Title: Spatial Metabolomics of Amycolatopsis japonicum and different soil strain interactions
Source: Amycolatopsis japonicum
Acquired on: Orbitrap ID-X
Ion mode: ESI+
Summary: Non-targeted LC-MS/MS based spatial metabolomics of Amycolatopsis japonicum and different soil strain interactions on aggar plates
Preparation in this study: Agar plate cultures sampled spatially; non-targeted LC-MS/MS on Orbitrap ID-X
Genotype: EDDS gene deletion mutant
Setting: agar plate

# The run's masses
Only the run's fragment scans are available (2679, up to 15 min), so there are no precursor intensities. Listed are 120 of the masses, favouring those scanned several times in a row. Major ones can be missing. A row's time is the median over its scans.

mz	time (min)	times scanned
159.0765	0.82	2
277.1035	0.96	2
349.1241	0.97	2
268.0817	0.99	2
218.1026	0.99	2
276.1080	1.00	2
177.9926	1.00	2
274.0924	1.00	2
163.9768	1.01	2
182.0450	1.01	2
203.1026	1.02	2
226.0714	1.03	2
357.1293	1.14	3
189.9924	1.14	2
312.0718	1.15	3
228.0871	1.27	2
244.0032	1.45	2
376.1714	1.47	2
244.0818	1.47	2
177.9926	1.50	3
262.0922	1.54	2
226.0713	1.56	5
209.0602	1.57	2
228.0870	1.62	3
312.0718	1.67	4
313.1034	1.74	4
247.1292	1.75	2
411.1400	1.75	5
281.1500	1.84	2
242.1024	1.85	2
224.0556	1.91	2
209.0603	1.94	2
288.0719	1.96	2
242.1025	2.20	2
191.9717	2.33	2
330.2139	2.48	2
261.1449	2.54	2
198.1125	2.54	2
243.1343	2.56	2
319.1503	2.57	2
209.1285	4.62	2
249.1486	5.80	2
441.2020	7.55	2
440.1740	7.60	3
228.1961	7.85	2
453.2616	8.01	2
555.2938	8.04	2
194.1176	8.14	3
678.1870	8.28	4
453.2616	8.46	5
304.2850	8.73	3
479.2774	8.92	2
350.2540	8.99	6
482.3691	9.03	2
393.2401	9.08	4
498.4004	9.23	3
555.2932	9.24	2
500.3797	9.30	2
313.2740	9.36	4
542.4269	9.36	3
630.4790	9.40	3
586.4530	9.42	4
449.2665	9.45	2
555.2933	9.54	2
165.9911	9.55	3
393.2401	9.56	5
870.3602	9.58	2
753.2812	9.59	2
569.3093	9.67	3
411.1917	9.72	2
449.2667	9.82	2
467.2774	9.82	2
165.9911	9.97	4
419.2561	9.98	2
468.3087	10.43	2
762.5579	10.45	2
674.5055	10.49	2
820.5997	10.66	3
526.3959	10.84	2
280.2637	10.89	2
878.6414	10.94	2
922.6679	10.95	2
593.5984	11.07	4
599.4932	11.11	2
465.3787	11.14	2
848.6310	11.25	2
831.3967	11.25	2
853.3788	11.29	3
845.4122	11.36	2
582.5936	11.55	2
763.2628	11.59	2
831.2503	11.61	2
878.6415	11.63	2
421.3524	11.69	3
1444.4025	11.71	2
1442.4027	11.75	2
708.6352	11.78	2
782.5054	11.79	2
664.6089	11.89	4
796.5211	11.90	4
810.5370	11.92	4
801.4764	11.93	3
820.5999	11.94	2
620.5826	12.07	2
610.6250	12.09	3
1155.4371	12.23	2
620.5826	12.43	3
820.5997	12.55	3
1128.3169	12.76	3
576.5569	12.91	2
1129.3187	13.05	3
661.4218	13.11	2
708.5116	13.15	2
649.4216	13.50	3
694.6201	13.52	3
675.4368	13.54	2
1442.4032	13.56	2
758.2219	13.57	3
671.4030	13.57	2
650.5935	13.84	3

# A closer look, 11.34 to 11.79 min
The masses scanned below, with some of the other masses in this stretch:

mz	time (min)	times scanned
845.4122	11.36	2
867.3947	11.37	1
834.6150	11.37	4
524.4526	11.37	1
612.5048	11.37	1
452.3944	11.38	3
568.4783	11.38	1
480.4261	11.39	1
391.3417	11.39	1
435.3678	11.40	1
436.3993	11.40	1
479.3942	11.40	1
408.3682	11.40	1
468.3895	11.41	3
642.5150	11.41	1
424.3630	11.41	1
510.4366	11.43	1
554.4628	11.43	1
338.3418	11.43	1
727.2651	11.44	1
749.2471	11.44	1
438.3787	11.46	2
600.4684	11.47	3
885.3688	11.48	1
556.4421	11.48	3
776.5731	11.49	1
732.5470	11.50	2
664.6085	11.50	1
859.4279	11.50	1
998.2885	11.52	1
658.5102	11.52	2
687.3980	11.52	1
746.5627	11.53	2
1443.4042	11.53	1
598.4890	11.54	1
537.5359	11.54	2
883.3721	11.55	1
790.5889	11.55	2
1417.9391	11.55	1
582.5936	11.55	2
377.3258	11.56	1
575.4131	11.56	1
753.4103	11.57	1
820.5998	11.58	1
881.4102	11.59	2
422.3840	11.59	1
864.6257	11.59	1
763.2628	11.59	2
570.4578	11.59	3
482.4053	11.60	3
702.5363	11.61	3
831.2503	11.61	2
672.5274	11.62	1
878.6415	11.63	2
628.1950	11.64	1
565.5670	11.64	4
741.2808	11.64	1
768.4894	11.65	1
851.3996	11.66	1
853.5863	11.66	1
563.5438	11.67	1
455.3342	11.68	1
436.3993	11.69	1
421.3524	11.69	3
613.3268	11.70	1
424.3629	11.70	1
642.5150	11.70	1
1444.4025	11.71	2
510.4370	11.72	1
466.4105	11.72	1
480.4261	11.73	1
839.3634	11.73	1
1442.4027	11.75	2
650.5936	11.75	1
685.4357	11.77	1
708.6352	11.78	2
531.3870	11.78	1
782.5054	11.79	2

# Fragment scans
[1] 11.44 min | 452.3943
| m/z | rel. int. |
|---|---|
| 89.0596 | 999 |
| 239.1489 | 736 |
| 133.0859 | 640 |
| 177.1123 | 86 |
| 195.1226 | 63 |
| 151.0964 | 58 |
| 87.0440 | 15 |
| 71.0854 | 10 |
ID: Likely CCCCCCCCCCCCCCOCCOCCOCCOCCOCCO or a close isomer (C24H50O6, [M+NH4]+). (p = 0.75). Class: Organooxygen compounds.
Peak formulas, by exact mass:
  239.1489: C10H23O6+
  195.1226: C8H19O5+
  151.0964: C6H15O4+

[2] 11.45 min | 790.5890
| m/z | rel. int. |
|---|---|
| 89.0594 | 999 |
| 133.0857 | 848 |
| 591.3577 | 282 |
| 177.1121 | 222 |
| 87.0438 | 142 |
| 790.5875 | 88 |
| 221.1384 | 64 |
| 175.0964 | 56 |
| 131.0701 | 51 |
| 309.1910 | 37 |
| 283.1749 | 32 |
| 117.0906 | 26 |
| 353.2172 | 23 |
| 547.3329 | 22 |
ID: Ion C39H84NO14+, likely [M+NH4]+ of C39H80O14; structure open. (p = 0.77). Class: Organooxygen compounds.
Peak formulas, by exact mass:
  790.5875: C39H84NO14+ (precursor)
  591.3577: C26H55O14+
  221.1384: C10H21O5+
  177.1121: C8H17O4+
  175.0964: C8H15O4+
  133.0857: C6H13O3+
  131.0701: C6H11O3+
  89.0594: C4H9O2+
  87.0438: C4H7O2+

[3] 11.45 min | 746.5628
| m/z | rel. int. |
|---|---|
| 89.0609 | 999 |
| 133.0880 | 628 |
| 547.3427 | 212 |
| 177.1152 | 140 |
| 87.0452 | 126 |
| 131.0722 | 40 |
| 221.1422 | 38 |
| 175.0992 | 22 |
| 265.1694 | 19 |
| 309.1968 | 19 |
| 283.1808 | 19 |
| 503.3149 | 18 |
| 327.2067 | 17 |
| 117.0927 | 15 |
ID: Ion formula probably C37H80NO13+.

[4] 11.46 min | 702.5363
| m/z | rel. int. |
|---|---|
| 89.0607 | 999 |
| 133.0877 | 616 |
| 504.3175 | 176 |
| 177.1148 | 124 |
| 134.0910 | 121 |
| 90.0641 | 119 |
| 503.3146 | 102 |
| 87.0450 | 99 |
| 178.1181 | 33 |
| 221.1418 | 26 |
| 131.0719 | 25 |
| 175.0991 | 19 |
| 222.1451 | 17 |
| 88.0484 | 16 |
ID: Ion formula probably C35H76NO12+.

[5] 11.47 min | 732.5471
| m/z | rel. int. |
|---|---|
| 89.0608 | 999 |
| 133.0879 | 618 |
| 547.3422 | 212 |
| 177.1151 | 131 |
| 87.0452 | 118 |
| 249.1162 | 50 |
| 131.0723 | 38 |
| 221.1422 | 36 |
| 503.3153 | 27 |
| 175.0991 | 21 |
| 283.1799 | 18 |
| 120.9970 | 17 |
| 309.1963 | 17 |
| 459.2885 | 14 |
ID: The ion is C36H78NO13+. A better scan would help confirm this.

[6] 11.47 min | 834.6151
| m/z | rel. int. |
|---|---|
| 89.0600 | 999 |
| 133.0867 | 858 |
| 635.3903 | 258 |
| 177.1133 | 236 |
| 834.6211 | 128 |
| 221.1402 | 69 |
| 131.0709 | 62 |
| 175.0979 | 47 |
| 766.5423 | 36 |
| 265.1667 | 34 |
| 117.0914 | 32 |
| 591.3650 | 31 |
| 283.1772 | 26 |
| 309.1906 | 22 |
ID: Ion C41H88NO15+, likely [M+NH4]+ of C41H84O15; structure open. (p = 0.75). Class: Organooxygen compounds. A better scan would help confirm this.
Candidates for C41H84O15 [M+NH4]+, with the chance of each:
  CCCCCCCCCCCCCOCCOCCOCCOCCOCCOCCOCCOCCOCCOCCOCCOCCOCCOCCO: 0.35
  CC(C)CCCCCCCCCCOCCOCCOCCOCCOCCOCCOCCOCCOCCOCCOCCOCCOCCOCCO: 0.03
  something else: 0.62
Peak formulas, by exact mass:
  834.6211: C41H88NO15+ (precursor)
  133.0867: C6H13O3+
  131.0709: C6H11O3+
  89.0600: C4H9O2+

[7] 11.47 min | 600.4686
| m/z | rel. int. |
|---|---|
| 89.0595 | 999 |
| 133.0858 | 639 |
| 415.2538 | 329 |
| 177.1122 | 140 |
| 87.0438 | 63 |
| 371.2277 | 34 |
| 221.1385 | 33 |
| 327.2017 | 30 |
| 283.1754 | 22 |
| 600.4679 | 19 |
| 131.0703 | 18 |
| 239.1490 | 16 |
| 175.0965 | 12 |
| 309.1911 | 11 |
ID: Likely Polidocanol, CCCCCCCCCCCCOCCOCCOCCOCCOCCOCCOCCOCCOCCO or a close isomer (C30H62O10, [M+NH4]+). (p = 0.86). Class: Organooxygen compounds.
Peak formulas, by exact mass:
  600.4679: C30H66NO10+ (precursor)
  415.2538: C18H39O10+
  177.1122: C8H17O4+
  133.0858: C6H13O3+
  89.0595: C4H9O2+
  87.0438: C4H7O2+

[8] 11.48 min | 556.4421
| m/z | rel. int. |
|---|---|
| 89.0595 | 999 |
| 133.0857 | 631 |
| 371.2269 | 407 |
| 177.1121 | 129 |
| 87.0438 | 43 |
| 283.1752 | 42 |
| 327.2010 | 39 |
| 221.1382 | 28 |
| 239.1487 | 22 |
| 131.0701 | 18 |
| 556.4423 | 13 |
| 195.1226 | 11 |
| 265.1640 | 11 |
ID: Likely Octaethylene glycol monododecyl ether, CCCCCCCCCCCCOCCOCCOCCOCCOCCOCCOCCOCCO or a close isomer (C28H58O9, [M+NH4]+). (p = 0.71). Class: Organooxygen compounds.
Peak formulas, by exact mass:
  556.4423: C28H62NO9+ (precursor)
  371.2269: C16H35O9+
  283.1752: C12H27O7+
  177.1121: C8H17O4+
  133.0857: C6H13O3+
  89.0595: C4H9O2+
  87.0438: C4H7O2+

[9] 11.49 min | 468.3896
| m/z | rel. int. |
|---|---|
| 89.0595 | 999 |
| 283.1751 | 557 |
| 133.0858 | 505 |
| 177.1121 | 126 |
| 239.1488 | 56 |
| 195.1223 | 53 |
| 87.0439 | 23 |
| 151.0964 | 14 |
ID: Ion C24H54NO7+, likely [M+NH4]+ of C24H50O7; structure open. (p = 0.84). Class: Organooxygen compounds.
Candidates for C24H50O7 [M+NH4]+, with the chance of each:
  Hexaethylene glycol monododecyl ether, CCCCCCCCCCCCOCCOCCOCCOCCOCCOCCO: 0.38
  CCCCCCCCCCC(C)OCCOCCOCCOCCOCCOCCO (in silico): 0.05
  something else: 0.57
Peak formulas, by exact mass:
  283.1751: C12H27O7+
  239.1488: C10H23O6+
  195.1223: C8H19O5+

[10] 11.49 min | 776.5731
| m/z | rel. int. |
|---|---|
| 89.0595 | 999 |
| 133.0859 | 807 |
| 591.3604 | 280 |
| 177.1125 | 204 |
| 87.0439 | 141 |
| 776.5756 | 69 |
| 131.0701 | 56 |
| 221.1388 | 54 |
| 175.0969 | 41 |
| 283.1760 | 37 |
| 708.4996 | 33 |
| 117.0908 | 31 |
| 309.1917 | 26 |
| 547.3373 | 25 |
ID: Ion formula probably C38H82NO14+. (p = 0.50). Class: Organooxygen compounds.
Candidates for C38H78O14 [M+NH4]+, with the chance of each:
  CCCCCCCCCCCCOCCOCCOCCOCCOCCOCCOCCOCCOCCOCCOCCOCCOCCO: 0.42
  something else: 0.58
Peak formulas, by exact mass:
  776.5756: C38H82NO14+ (precursor)
  221.1388: C10H21O5+
  177.1125: C8H17O4+
  175.0969: C8H15O4+
  133.0859: C6H13O3+
  131.0701: C6H11O3+
  89.0595: C4H9O2+
  87.0439: C4H7O2+

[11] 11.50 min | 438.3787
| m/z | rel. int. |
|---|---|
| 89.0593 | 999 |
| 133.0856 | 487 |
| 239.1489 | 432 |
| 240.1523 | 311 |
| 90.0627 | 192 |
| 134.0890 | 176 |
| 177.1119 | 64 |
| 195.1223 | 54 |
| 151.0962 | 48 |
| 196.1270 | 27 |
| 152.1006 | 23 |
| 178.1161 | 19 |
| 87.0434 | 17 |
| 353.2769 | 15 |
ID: Ion C23H52NO6+, likely [M+NH4]+ of C23H48O6; structure open. (p = 0.89). Class: Organooxygen compounds.
Candidates for C23H48O6 [M+NH4]+, with the chance of each:
  2-[2-[2-[2-(2-tridecoxyethoxy)ethoxy]ethoxy]ethoxy]ethanol, CCCCCCCCCCCCCOCCOCCOCCOCCOCCO: 0.13
  CCCCCCCCCCCC(C)OCCOCCOCCOCCOCCO (in silico): 0.08
  CCCCCCCC(CCCCC)OCCOCCOCCOCCOCCO: 0.03
  something else: 0.76
Peak formulas, by exact mass:
  239.1489: C10H23O6+
  195.1223: C8H19O5+
  151.0962: C6H15O4+

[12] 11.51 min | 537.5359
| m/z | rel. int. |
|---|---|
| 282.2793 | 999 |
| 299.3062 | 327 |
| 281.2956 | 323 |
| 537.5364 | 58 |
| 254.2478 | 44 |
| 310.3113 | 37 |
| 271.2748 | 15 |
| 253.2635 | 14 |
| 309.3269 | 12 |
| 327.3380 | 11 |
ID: [M+H]+ of C34H68N2O2; a weak lead is N-[2-(hexadecanoylamino)ethyl]hexadecanamide, CCCCCCCCCCCCCCCC(=O)NCCNC(=O)CCCCCCCCCCCCCCC or something close to it. (p = 0.57). Class: Fatty Acyls.
Peak formulas, by exact mass:
  537.5364: C34H69N2O2+ (precursor)
  299.3062: C18H39N2O+
  282.2793: C18H36NO+
  281.2956: C18H37N2+
  254.2478: C16H32NO+

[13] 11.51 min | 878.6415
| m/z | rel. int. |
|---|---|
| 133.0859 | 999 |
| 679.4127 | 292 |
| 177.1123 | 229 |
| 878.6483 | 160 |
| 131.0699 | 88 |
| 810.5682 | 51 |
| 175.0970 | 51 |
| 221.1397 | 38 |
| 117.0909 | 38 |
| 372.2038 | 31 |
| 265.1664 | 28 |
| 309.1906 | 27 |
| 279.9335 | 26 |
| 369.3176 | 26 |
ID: Ion formula probably C43H92NO16+. (p = 0.61).
Candidates for C43H88O16 [M+NH4]+, with the chance of each:
  CCCCCCCCCCCCCOCCOCCOCCOCCOCCOCCOCCOCCOCCOCCOCCOCCOCCOCCOCCO: 0.32
  something else: 0.68
Peak formulas, by exact mass:
  878.6483: C43H92NO16+ (precursor)
  177.1123: C8H17O4+
  175.0970: C8H15O4+
  133.0859: C6H13O3+
  131.0699: C6H11O3+

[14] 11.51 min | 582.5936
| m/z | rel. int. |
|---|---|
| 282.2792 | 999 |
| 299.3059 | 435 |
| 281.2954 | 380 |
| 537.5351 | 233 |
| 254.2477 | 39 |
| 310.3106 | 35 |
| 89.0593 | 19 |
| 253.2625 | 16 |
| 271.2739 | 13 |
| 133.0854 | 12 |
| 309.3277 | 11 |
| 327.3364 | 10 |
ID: [M+NH4]+ of C36H72N2O2; a weak lead is N-[2-(hexadecanoylamino)ethyl]octadecanamide, CCCCCCCCCCCCCCCCCC(=O)NCCNC(=O)CCCCCCCCCCCCCCC or something close to it. (p = 0.65).
Peak formulas, by exact mass:
  537.5351: C34H69N2O2+ (C2H7N lost)
  299.3059: C18H39N2O+
  282.2792: C18H36NO+
  281.2954: C18H37N2+

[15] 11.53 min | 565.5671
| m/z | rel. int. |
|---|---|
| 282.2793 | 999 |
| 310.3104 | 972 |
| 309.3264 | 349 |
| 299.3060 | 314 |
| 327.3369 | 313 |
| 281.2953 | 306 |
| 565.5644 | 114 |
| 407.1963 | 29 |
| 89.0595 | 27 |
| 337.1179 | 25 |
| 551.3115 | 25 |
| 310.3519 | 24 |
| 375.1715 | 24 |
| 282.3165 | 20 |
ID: [M+H]+ of C36H72N2O2; a weak lead is N-[2-(hexadecanoylamino)ethyl]octadecanamide, CCCCCCCCCCCCCCCCCC(=O)NCCNC(=O)CCCCCCCCCCCCCCC or something close to it. (p = 0.64). Class: Fatty Acyls.
Peak formulas, by exact mass:
  565.5644: C36H73N2O2+ (precursor)
  327.3369: C20H43N2O+
  310.3104: C20H40NO+
  309.3264: C20H41N2+
  299.3060: C18H39N2O+
  282.2793: C18H36NO+
  281.2953: C18H37N2+

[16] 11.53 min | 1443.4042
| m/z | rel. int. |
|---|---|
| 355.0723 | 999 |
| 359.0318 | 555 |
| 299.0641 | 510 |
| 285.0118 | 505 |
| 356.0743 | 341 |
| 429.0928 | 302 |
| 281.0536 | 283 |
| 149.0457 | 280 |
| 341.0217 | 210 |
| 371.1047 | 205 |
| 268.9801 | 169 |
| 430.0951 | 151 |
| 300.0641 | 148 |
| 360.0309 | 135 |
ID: Small ions: 149.0457 C6H5N4O+. No confident formula. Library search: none.

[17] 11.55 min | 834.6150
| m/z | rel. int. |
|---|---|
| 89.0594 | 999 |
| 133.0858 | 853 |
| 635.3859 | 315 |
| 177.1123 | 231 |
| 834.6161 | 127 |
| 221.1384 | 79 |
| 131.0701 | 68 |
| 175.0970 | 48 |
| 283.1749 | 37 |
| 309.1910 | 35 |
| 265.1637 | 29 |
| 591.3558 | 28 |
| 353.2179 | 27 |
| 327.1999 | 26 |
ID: Ion C41H88NO15+, likely [M+NH4]+ of C41H84O15; structure open. (p = 0.75). Class: Organooxygen compounds. A better scan would help confirm this.
Candidates for C41H84O15 [M+NH4]+, with the chance of each:
  CCCCCCCCCCCCCOCCOCCOCCOCCOCCOCCOCCOCCOCCOCCOCCOCCOCCOCCO: 0.35
  CC(C)CCCCCCCCCCOCCOCCOCCOCCOCCOCCOCCOCCOCCOCCOCCOCCOCCOCCO: 0.03
  something else: 0.62
Peak formulas, by exact mass:
  834.6161: C41H88NO15+ (precursor)
  635.3859: C28H59O15+
  221.1384: C10H21O5+
  177.1123: C8H17O4+
  175.0970: C8H15O4+
  133.0858: C6H13O3+
  131.0701: C6H11O3+
  89.0594: C4H9O2+

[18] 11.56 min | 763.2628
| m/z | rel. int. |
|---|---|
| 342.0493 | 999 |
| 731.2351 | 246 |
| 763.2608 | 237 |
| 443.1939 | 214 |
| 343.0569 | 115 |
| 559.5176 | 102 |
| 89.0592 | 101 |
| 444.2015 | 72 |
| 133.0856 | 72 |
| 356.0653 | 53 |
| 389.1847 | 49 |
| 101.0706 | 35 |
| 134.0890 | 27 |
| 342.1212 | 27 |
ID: Precursor loses CH4O to 731.2351. Small ions: 133.0856 C6H13O3+, 89.0592 C4H9O2+. No confident formula. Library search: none.

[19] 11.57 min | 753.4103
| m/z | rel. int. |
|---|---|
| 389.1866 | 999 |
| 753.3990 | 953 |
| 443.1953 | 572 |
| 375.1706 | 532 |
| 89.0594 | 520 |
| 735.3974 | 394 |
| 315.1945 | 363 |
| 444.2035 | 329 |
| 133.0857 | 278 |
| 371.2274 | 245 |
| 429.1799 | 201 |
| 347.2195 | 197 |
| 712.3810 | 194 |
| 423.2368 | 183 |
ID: Precursor loses H2O to 735.3974. Small ions: 133.0857 C6H13O3+, 89.0594 C4H9O2+. No confident formula. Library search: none.

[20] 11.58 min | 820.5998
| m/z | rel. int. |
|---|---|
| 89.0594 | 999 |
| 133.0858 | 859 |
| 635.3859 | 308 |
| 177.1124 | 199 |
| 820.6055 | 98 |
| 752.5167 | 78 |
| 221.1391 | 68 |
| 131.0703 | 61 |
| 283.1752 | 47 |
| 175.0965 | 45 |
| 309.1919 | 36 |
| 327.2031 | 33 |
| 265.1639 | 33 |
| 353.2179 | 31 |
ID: Ion formula probably C40H86NO15+. The call may need more than this one scan. (p = 0.58).
Peak formulas, by exact mass:
  820.6055: C40H86NO15+ (precursor)
  635.3859: C28H59O15+
  283.1752: C12H27O7+
  177.1124: C8H17O4+
  175.0965: C8H15O4+
  133.0858: C6H13O3+
  131.0703: C6H11O3+
  89.0594: C4H9O2+

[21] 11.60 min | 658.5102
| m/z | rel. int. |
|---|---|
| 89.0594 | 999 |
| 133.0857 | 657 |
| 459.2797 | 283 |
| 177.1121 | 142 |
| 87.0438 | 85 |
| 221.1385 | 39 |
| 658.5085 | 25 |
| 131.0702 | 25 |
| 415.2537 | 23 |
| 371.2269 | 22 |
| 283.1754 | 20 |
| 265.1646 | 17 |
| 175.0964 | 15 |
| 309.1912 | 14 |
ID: Ion C33H72NO11+, likely [M+NH4]+ of C33H68O11; structure open. (p = 0.78). Class: Organooxygen compounds.
Candidates for C33H68O11 [M+NH4]+, with the chance of each:
  C13-Alcohol-10-ethoxylate, CCCCCCCCCCCCCOCCOCCOCCOCCOCCOCCOCCOCCOCCOCCO: 0.23
  CCCCCCCCCCCC(C)OCCOCCOCCOCCOCCOCCOCCOCCOCCOCCO: 0.20
  CC(C)CCCCCCCCCCOCCOCCOCCOCCOCCOCCOCCOCCOCCOCCO: 0.05
  something else: 0.52
Peak formulas, by exact mass:
  658.5085: C33H72NO11+ (precursor)
  459.2797: C20H43O11+
  177.1121: C8H17O4+
  133.0857: C6H13O3+
  89.0594: C4H9O2+
  87.0438: C4H7O2+

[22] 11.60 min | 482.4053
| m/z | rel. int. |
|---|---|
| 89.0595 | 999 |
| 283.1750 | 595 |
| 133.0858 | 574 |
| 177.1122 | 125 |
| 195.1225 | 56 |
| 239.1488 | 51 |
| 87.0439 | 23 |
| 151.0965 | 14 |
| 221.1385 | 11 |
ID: Ion C25H56NO7+, likely [M+NH4]+ of C25H52O7; structure open. (p = 0.89). Class: Organooxygen compounds.
Candidates for C25H52O7 [M+NH4]+, with the chance of each:
  CCCCCCCCCCCCCOCCOCCOCCOCCOCCOCCO: 0.27
  CCCCCCCCCCCC(C)OCCOCCOCCOCCOCCOCCO (in silico): 0.08
  something else: 0.65
Peak formulas, by exact mass:
  283.1750: C12H27O7+
  239.1488: C10H23O6+
  195.1225: C8H19O5+

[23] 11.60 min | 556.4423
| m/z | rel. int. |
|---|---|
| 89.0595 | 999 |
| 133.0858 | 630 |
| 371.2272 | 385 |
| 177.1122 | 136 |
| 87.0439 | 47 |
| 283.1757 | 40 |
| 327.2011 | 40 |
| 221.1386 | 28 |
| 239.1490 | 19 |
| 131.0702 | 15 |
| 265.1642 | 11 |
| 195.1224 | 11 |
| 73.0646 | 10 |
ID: Likely Octaethylene glycol monododecyl ether, CCCCCCCCCCCCOCCOCCOCCOCCOCCOCCOCCOCCO or a close isomer (C28H58O9, [M+NH4]+). (p = 0.71). Class: Organooxygen compounds.
Peak formulas, by exact mass:
  371.2272: C16H35O9+
  177.1122: C8H17O4+
  133.0858: C6H13O3+
  89.0595: C4H9O2+
  87.0439: C4H7O2+

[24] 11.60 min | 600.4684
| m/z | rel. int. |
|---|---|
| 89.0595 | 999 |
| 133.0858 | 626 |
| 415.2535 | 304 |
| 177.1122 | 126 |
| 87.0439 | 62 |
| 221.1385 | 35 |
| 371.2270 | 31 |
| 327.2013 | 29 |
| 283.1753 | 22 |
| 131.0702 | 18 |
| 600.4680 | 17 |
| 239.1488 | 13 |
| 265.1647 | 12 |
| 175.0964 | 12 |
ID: Likely Polidocanol, CCCCCCCCCCCCOCCOCCOCCOCCOCCOCCOCCOCCOCCO or a close isomer (C30H62O10, [M+NH4]+). (p = 0.86). Class: Organooxygen compounds.
Peak formulas, by exact mass:
  600.4680: C30H66NO10+ (precursor)
  415.2535: C18H39O10+
  177.1122: C8H17O4+
  133.0858: C6H13O3+
  89.0595: C4H9O2+
  87.0439: C4H7O2+

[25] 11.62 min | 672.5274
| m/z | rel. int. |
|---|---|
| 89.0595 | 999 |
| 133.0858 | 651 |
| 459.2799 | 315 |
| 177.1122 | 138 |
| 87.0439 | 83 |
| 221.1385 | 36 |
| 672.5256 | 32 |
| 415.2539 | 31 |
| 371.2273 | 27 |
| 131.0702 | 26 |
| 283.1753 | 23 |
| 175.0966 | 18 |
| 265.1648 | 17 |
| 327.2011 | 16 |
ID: Ion C34H74NO11+, likely [M+NH4]+ of C34H70O11; structure open. (p = 0.93). Class: Organooxygen compounds.
Candidates for C34H70O11 [M+NH4]+, with the chance of each:
  CCCCCCCCCCCCCCOCCOCCOCCOCCOCCOCCOCCOCCOCCOCCO: 0.28
  CCCCCCCCCCCCC(C)OCCOCCOCCOCCOCCOCCOCCOCCOCCOCCO (in silico): 0.05
  something else: 0.67
Peak formulas, by exact mass:
  672.5256: C34H74NO11+ (precursor)
  459.2799: C20H43O11+
  177.1122: C8H17O4+
  133.0858: C6H13O3+
  89.0595: C4H9O2+
  87.0439: C4H7O2+

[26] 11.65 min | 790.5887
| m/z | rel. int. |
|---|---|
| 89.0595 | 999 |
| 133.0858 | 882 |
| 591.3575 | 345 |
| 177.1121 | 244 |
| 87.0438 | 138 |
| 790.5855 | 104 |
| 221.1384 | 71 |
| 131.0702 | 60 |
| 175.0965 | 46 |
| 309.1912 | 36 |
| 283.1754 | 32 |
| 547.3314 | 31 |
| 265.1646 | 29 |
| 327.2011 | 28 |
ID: Ion C39H84NO14+, likely [M+NH4]+ of C39H80O14; structure open. (p = 0.77). Class: Organooxygen compounds.
Peak formulas, by exact mass:
  790.5855: C39H84NO14+ (precursor)
  591.3575: C26H55O14+
  221.1384: C10H21O5+
  177.1121: C8H17O4+
  175.0965: C8H15O4+
  133.0858: C6H13O3+
  131.0702: C6H11O3+
  89.0595: C4H9O2+
  87.0438: C4H7O2+

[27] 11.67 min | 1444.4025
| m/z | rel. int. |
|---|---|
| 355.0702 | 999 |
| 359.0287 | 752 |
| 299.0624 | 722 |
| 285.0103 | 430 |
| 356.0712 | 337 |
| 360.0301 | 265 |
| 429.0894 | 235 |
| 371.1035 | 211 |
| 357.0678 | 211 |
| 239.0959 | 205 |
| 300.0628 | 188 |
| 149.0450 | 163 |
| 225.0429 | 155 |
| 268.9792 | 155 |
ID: Reads as siloxane background ion. (p = 0.95)

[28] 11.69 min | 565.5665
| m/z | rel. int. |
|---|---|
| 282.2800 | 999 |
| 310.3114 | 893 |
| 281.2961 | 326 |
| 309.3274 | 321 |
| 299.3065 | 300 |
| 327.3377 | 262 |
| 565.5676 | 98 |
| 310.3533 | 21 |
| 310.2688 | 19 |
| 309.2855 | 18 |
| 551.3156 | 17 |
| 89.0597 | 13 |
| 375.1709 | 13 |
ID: The ion is C36H73N2O2+.

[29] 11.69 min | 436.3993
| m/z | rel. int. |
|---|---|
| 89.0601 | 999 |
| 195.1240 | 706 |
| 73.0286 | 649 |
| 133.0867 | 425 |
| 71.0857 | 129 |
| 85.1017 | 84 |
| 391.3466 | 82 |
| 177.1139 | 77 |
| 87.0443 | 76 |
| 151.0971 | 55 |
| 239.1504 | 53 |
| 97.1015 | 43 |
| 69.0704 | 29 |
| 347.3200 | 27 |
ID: [M+NH4]+ of C24H50O5; a weak lead is 2-[2-[2-(2-hexadecoxyethoxy)ethoxy]ethoxy]ethanol, CCCCCCCCCCCCCCCCOCCOCCOCCOCCO or something close to it. (p = 0.65).
Peak formulas, by exact mass:
  151.0971: C6H15O4+
  97.1015: C7H13+
  87.0443: C4H7O2+
  85.1017: C6H13+
  73.0286: C3H5O2+
  71.0857: C5H11+

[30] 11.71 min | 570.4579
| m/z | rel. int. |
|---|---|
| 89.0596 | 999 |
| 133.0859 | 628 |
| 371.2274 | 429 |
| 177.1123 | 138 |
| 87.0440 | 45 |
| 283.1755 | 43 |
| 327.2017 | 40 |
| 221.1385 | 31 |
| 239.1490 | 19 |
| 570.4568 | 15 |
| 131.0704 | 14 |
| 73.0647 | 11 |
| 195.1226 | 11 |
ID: Ion C29H64NO9+, likely [M+NH4]+ of C29H60O9; structure open. (p = 0.96). Class: Organooxygen compounds.
Candidates for C29H60O9 [M+NH4]+, with the chance of each:
  CCCCCCCCCCCC(C)OCCOCCOCCOCCOCCOCCOCCOCCO: 0.26
  CCCCCCCCCCCCCOCCOCCOCCOCCOCCOCCOCCOCCO: 0.14
  CCCCCCCCCCC(CC)OCCOCCOCCOCCOCCOCCOCCOCCO (in silico): 0.04
  CCCCCCC(CCCCCC)OCCOCCOCCOCCOCCOCCOCCOCCO (in silico): 0.03
  something else: 0.53
Peak formulas, by exact mass:
  570.4568: C29H64NO9+ (precursor)
  371.2274: C16H35O9+
  283.1755: C12H27O7+
  177.1123: C8H17O4+
  133.0859: C6H13O3+
  89.0596: C4H9O2+
  87.0440: C4H7O2+

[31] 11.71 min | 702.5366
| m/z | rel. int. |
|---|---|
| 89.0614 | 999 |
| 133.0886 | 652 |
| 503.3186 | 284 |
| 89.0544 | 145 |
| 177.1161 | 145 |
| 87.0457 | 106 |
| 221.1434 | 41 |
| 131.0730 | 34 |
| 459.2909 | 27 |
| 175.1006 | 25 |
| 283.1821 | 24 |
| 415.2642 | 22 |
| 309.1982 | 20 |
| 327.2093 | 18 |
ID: Ion formula probably C35H76NO12+. Much of the strong signal is not assigned to this ion.

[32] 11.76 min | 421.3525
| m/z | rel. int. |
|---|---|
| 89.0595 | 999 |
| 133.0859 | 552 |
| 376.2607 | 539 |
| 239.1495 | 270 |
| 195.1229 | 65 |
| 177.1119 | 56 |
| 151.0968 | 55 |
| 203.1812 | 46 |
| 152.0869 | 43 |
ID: Ion C23H49O6+, likely [M+H]+ of C23H48O6; structure open. (p = 0.97). Class: Organooxygen compounds.
Candidates for C23H48O6 [M+H]+, with the chance of each:
  2-[2-[2-[2-(2-tridecoxyethoxy)ethoxy]ethoxy]ethoxy]ethanol, CCCCCCCCCCCCCOCCOCCOCCOCCOCCO: 0.16
  CCCCCCCCCCCC(C)OCCOCCOCCOCCOCCO (in silico): 0.08
  something else: 0.76
Peak formulas, by exact mass:
  239.1495: C10H23O6+
  195.1229: C8H19O5+
  151.0968: C6H15O4+

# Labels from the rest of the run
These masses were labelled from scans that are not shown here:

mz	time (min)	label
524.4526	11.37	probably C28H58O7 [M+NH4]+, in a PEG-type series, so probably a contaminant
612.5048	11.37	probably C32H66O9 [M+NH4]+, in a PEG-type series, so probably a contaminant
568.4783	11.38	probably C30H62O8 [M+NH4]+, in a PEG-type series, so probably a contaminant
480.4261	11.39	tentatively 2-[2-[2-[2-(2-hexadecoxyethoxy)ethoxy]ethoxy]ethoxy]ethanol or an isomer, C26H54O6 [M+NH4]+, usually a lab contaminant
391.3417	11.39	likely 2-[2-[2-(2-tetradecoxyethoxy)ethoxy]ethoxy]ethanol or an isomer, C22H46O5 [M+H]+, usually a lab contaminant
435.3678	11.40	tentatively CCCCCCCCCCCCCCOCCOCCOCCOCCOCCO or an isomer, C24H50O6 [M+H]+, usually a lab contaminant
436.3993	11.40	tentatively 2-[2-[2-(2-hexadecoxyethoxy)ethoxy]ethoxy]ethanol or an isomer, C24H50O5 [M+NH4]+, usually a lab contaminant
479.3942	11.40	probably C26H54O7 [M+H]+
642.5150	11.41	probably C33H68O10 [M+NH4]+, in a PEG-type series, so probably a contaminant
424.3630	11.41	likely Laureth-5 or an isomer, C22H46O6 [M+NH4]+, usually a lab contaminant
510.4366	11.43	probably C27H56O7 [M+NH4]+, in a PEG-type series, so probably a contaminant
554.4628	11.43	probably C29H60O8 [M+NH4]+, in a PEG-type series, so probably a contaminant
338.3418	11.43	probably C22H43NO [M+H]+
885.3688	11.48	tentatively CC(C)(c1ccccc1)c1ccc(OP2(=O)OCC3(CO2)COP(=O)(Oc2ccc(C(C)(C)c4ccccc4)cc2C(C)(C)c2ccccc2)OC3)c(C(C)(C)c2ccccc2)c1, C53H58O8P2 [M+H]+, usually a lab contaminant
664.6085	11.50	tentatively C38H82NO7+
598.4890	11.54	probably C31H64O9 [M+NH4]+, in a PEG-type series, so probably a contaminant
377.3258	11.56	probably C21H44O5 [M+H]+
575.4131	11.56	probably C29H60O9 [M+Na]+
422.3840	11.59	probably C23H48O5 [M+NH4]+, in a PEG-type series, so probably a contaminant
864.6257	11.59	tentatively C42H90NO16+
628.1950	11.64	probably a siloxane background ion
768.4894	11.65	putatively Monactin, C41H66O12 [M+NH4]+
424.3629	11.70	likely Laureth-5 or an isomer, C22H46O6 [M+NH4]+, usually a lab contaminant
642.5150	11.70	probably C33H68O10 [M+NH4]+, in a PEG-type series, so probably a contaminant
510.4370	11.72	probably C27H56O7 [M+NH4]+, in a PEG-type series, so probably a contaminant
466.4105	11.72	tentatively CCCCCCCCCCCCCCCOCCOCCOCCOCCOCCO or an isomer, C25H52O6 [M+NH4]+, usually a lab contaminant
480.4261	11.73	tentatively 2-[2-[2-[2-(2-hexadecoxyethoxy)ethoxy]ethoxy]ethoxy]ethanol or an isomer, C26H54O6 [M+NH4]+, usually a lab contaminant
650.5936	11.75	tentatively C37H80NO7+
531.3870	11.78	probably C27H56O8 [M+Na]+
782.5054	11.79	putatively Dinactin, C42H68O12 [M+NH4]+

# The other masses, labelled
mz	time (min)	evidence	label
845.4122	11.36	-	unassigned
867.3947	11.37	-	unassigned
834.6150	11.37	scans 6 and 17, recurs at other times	probably C41H84O15 [M+NH4]+ (perhaps background, or a peak's tail)
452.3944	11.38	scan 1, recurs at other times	likely CCCCCCCCCCCCCCOCCOCCOCCOCCOCCO or an isomer, C24H50O6 [M+NH4]+, usually a lab contaminant (perhaps background, or a peak's tail)
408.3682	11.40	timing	probably [M+NH4]+ of the molecule that gives 391.3417 (C22H46O5), usually a lab contaminant
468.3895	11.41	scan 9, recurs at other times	probably C24H50O7 [M+NH4]+ (perhaps background, or a peak's tail)
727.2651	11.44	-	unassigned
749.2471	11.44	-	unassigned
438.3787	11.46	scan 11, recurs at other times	probably C23H48O6 [M+NH4]+ (perhaps background, or a peak's tail)
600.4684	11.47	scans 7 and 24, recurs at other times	likely Polidocanol or an isomer, C30H62O10 [M+NH4]+, usually a lab contaminant (perhaps background, or a peak's tail)
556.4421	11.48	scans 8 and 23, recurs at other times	likely Octaethylene glycol monododecyl ether or an isomer, C28H58O9 [M+NH4]+, usually a lab contaminant (perhaps background, or a peak's tail)
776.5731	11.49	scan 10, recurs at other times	tentatively C38H82NO14+ (perhaps background, or a peak's tail)
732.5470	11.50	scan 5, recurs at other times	probably C36H78NO13+ (perhaps background, or a peak's tail)
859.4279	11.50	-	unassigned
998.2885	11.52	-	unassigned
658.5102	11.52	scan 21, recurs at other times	probably C33H68O11 [M+NH4]+ (perhaps background, or a peak's tail)
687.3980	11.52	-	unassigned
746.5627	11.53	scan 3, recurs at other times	tentatively C37H80NO13+ (perhaps background, or a peak's tail)
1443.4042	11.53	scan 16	unassigned
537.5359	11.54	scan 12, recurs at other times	tentatively N-[2-(hexadecanoylamino)ethyl]hexadecanamide or an isomer, C34H68N2O2 [M+H]+, usually a lab contaminant (perhaps background, or a peak's tail)
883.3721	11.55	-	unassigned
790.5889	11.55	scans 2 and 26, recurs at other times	probably C39H80O14 [M+NH4]+ (perhaps background, or a peak's tail)
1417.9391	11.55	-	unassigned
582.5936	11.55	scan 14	tentatively N-[2-(hexadecanoylamino)ethyl]octadecanamide or an isomer, C36H72N2O2 [M+NH4]+, usually a lab contaminant
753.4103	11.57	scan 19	unassigned
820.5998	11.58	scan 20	tentatively C40H86NO15+
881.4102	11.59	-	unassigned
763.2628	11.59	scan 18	unassigned
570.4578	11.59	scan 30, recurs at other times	probably C29H60O9 [M+NH4]+ (perhaps background, or a peak's tail)
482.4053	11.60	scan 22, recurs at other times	probably C25H52O7 [M+NH4]+ (perhaps background, or a peak's tail)
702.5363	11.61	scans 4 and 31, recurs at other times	tentatively C35H76NO12+ (perhaps background, or a peak's tail)
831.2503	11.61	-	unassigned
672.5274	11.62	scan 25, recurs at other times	probably C34H70O11 [M+NH4]+ (perhaps background, or a peak's tail)
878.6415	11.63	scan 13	tentatively C43H92NO16+
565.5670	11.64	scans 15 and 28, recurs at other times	tentatively N-[2-(hexadecanoylamino)ethyl]octadecanamide or an isomer, C36H72N2O2 [M+H]+, usually a lab contaminant (perhaps background, or a peak's tail)
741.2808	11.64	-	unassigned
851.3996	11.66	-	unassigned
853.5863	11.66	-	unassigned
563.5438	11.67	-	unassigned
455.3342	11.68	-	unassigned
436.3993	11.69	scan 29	tentatively 2-[2-[2-(2-hexadecoxyethoxy)ethoxy]ethoxy]ethanol or an isomer, C24H50O5 [M+NH4]+, usually a lab contaminant
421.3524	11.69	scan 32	probably C23H48O6 [M+H]+
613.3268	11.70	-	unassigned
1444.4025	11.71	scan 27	probably a siloxane background ion
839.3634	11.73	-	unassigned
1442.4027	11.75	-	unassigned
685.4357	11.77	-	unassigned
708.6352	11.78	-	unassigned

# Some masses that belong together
- At 11.39 min, 2 masses probably come from one molecule, likely 2-[2-[2-(2-tetradecoxyethoxy)ethoxy]ethoxy]ethanol or an isomer (C22H46O5), usually a lab contaminant: 391.3417 [M+H]+ and 408.3682 [M+NH4]+.